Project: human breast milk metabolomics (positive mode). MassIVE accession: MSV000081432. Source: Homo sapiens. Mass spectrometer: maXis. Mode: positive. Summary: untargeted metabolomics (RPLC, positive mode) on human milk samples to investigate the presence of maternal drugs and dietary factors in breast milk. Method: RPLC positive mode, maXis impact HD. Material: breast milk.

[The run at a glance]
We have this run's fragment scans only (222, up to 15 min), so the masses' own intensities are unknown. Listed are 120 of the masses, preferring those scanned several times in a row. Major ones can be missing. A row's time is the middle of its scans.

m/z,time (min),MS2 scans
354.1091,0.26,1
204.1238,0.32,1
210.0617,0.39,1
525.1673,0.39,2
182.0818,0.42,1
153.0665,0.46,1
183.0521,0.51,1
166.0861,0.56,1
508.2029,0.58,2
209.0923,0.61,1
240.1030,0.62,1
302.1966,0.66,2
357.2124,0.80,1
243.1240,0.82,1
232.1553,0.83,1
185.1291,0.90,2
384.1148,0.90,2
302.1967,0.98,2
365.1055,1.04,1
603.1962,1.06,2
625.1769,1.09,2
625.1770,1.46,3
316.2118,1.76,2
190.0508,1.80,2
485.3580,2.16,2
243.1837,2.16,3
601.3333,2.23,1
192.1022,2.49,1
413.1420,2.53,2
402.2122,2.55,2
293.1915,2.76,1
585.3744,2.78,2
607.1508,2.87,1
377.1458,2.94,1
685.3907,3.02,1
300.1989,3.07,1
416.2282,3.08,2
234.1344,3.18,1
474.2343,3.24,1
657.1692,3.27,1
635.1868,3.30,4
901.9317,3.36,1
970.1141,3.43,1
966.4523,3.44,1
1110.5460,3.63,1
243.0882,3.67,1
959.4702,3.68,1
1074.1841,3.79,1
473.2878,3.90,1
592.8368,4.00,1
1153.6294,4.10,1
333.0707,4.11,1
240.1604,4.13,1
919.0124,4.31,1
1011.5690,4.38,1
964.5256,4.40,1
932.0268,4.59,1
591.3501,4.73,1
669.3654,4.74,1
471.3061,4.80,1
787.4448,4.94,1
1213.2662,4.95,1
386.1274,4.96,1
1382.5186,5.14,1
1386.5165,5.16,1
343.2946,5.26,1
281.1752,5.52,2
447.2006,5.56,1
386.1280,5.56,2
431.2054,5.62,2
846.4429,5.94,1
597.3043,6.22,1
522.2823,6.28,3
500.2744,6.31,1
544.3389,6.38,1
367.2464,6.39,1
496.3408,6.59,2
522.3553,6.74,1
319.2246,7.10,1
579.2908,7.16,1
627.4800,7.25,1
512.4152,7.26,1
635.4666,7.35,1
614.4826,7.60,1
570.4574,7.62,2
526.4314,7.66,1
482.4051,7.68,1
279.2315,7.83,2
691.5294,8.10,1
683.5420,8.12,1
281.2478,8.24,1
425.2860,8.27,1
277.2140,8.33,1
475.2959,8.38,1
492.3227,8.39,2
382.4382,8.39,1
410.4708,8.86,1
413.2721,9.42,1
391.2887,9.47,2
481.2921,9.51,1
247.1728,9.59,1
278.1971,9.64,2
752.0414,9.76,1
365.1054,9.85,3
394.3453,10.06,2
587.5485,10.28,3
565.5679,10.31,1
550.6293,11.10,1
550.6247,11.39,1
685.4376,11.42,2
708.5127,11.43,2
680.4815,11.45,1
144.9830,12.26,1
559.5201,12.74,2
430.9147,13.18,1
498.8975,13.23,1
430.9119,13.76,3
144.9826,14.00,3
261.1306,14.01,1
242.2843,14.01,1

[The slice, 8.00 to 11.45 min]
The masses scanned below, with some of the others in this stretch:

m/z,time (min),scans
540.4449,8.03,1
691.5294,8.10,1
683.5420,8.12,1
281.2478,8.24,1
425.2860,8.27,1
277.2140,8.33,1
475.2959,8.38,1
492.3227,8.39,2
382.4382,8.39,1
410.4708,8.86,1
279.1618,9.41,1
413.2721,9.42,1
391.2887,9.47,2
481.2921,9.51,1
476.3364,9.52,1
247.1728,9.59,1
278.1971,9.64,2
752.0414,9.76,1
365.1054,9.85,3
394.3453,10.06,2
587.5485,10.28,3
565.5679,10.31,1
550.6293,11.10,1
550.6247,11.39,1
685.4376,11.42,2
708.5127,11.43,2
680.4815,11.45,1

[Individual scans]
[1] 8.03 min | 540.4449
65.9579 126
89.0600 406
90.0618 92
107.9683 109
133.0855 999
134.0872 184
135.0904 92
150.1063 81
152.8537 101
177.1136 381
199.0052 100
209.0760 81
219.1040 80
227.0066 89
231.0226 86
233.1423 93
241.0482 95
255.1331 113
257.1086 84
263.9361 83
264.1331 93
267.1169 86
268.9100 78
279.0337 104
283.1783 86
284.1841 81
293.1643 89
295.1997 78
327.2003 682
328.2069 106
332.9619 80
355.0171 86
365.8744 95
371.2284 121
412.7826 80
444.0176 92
Ion formula probably C28H62NO8+. A better scan would help confirm this. Confidence 0.68.
Chance of each structure for C28H58O8 [M+NH4]+: 0.28 CCCCCCCCCCCCCCOCCOCCOCCOCCOCCOCCOCCO; 0.72 something else
Fragment ions: 284.1841 C15H26NO4+; 327.2003 C14H31O8+

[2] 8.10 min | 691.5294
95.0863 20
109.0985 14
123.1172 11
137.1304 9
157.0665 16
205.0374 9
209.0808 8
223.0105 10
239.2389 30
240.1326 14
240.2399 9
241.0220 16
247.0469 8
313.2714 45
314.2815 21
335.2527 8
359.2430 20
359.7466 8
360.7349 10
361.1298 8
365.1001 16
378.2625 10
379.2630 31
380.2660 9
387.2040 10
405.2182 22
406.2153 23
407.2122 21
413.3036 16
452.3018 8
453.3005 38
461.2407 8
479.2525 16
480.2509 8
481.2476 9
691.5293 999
By mass alone: 123.1172 C9H15+, 95.0863 C7H11+. Formula: undetermined. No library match.

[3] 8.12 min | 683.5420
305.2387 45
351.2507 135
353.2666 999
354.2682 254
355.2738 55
Composition C38H76NaO8+; not identified further. Confidence 0.92.

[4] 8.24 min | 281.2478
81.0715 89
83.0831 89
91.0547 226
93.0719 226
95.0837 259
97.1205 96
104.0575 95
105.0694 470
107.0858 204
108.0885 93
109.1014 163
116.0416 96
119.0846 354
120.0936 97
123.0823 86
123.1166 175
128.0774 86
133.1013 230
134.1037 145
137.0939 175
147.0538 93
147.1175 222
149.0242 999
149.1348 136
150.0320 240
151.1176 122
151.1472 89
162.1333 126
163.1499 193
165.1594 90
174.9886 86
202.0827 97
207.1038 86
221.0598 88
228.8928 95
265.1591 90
Composition C18H33O2+; not identified further. Some main peaks are unassigned, so the spectrum may be mixed.

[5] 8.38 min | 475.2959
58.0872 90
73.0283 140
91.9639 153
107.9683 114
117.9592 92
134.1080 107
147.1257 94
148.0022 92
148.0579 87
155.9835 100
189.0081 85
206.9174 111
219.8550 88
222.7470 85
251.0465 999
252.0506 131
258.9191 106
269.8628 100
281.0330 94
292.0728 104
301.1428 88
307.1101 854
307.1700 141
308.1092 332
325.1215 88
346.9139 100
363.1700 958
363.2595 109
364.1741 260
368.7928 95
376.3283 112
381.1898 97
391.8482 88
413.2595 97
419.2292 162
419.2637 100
Ion C28H44O4P+, likely [M+H]+ of C28H43O4P; structure open. A better scan would help confirm this. Confidence 0.87.
Chance of each structure for C28H43O4P [M+H]+: 0.47 bis(2,4-ditert-butylphenyl) hydrogen phosphate, CC(C)(C)c1ccc(OP(=O)(O)Oc2ccc(C(C)(C)C)cc2C(C)(C)C)c(C(C)(C)C)c1; 0.53 something else
Fragment ions: 251.0465 C12H12O4P+; 307.1101 C16H20O4P+; 363.1700 C20H28O4P+

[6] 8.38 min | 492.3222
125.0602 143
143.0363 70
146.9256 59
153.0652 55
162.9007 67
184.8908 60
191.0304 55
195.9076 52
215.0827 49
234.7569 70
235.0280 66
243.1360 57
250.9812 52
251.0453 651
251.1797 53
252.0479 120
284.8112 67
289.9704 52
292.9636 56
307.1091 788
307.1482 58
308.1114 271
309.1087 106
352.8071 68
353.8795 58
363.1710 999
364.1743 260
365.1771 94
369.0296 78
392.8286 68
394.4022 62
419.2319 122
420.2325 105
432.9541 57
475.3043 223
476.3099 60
Elutes with scan 5, and the two masses fit one molecule, C28H43O4P, as [M+H]+ there and [M+NH4]+ here. Without that clue: Ion formula probably C30H42N3O3+. Confidence 0.55.
Fragment ions: 125.0602 C7H9O2+; 153.0652 C7H9N2O2+; 215.0827 C12H11N2O2+; 251.1797 C19H23+; 307.1091 C18H15N2O3+; 363.1710 C22H23N2O3+; 419.2319 C26H31N2O3+ loss of C4H11N; 420.2325 C25H30N3O3+ loss of C5H12

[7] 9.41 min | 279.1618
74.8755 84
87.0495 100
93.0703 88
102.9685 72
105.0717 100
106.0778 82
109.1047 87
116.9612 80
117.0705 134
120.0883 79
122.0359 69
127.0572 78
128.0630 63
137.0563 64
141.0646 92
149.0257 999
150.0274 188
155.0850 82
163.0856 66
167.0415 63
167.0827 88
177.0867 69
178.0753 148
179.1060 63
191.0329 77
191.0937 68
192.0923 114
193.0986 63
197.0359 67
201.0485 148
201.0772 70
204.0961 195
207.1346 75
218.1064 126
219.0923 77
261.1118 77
Composition C16H23O4+; not identified further. A better scan would help confirm this. Some main peaks are unassigned, so the spectrum may be mixed.

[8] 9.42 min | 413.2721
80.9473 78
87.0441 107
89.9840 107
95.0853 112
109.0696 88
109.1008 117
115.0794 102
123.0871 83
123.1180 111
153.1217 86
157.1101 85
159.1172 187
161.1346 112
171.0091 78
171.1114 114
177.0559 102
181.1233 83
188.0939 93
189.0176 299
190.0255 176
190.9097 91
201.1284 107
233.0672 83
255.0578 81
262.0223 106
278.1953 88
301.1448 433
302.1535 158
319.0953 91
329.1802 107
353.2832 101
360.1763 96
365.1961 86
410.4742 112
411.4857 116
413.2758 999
By mass alone: 123.1180 C9H15+, 87.0441 C4H7O2+. Formula: undetermined. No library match.

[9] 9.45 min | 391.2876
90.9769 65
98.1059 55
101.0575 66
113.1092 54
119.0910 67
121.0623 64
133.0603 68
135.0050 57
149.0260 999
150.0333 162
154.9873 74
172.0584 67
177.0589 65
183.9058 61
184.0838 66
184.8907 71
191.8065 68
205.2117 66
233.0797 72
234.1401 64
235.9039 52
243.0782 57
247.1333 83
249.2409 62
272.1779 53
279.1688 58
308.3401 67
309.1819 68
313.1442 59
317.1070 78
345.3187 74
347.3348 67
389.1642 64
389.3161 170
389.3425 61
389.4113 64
Composition C24H39O4+; not identified further. A better scan would help confirm this. Some main peaks are unassigned, so the spectrum may be mixed.

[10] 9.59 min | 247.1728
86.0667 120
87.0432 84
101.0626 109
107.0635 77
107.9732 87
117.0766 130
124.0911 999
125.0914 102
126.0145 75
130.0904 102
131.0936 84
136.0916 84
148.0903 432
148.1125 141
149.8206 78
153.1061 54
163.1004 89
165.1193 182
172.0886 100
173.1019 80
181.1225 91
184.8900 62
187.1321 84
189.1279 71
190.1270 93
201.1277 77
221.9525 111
The ion at 124.0911 would be the monomer if this is a proton-bound dimer. By mass alone: 87.0432 C4H7O2+. Formula: undetermined. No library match.

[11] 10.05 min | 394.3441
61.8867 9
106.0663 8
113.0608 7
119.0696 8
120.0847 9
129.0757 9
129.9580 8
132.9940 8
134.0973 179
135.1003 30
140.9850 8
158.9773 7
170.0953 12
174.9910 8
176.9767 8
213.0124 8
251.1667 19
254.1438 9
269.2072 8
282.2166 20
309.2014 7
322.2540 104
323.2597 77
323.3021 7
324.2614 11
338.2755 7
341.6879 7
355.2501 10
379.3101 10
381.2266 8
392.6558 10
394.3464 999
Tentatively DODPA, CC(C)(C)CC(C)(C)c1ccc(Nc2ccc(C(C)(C)CC(C)(C)C)cc2)cc1 (C28H43N, [M+H]+). A better scan would help confirm this. Confidence 0.59.
Chance of each structure for C28H43N [M+H]+: 0.59 DODPA, CC(C)(C)CC(C)(C)c1ccc(Nc2ccc(C(C)(C)CC(C)(C)C)cc2)cc1; 0.07 CCC(C)CC(C)(C)c1ccc(Nc2ccc(C(C)(C)CC(C)(C)C)cc2)cc1; 0.34 something else
Fragment ions: 106.0663 C7H8N+; 134.0973 C9H12N+; 170.0953 C12H12N+; 322.2540 C23H32N+ loss of C5H12; 394.3464 C28H44N+ (precursor)

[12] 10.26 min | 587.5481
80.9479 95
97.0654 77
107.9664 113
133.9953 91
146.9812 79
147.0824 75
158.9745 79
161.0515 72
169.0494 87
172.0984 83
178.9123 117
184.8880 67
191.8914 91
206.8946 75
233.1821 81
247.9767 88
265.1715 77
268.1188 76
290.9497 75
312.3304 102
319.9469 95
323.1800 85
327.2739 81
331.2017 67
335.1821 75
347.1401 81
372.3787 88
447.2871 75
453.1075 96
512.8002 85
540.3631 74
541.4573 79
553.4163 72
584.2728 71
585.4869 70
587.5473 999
Ion formula probably C36H72N2NaO2+. Another ion of the same compound would help confirm this.

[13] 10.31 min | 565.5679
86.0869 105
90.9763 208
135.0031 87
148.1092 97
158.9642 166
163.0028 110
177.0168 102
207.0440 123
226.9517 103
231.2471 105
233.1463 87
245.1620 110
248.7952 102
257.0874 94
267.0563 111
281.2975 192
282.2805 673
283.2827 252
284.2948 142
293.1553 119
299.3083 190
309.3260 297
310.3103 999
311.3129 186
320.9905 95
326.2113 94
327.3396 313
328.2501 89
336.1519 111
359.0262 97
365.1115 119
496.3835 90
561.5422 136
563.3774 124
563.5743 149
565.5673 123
Ion formula probably C36H73N2O2+. Confidence 0.56.
Chance of each structure for C36H72N2O2 [M+H]+: 0.32 N-[2-(hexadecanoylamino)ethyl]octadecanamide, CCCCCCCCCCCCCCCCCC(=O)NCCNC(=O)CCCCCCCCCCCCCCC; 0.07 N-[4-(hexadecanoylamino)butyl]hexadecanamide, CCCCCCCCCCCCCCCC(=O)NCCCCNC(=O)CCCCCCCCCCCCCCC; 0.61 something else
Fragment ions: 281.2975 C18H37N2+; 282.2805 C18H36NO+; 284.2948 C18H38NO+; 299.3083 C18H39N2O+; 309.3260 C20H41N2+; 310.3103 C20H40NO+; 327.3396 C20H43N2O+; 565.5673 C36H73N2O2+ (precursor)

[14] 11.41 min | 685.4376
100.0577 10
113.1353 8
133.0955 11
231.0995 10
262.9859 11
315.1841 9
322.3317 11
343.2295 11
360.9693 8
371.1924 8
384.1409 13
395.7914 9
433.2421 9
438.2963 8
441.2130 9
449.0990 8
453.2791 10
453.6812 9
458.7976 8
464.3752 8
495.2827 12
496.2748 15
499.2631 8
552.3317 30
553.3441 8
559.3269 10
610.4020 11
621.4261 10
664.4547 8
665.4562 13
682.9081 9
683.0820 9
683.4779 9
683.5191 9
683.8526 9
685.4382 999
Ion formula probably C42H63NaO4P+. Another ion of the same compound would help confirm this.

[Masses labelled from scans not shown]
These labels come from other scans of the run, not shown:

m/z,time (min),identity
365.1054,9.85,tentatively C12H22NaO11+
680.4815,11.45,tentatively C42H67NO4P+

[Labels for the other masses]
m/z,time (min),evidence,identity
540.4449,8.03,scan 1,tentatively C28H62NO8+
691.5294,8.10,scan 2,unknown
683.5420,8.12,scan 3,C38H76NaO8+
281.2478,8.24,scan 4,probably C18H33O2+ (the spectrum may be mixed)
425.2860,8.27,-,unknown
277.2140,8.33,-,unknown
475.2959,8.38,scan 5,probably C28H43O4P [M+H]+
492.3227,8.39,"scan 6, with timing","tentatively C30H42N3O3+, though it may just be [M+NH4]+ of the molecule that gives 475.2959 (C28H43O4P)"
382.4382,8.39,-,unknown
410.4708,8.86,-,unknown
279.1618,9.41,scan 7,probably C16H23O4+ (the spectrum may be mixed)
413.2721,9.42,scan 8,unknown
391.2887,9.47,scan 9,probably C24H39O4+ (the spectrum may be mixed)
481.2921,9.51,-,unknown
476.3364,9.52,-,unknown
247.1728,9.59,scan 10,unknown
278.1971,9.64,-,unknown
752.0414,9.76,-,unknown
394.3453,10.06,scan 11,"tentatively DODPA, C28H43N [M+H]+, usually a lab contaminant"
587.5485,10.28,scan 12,tentatively C36H72N2NaO2+
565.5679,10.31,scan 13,tentatively C36H73N2O2+
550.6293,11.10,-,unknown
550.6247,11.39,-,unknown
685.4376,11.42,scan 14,tentatively C42H63NaO4P+
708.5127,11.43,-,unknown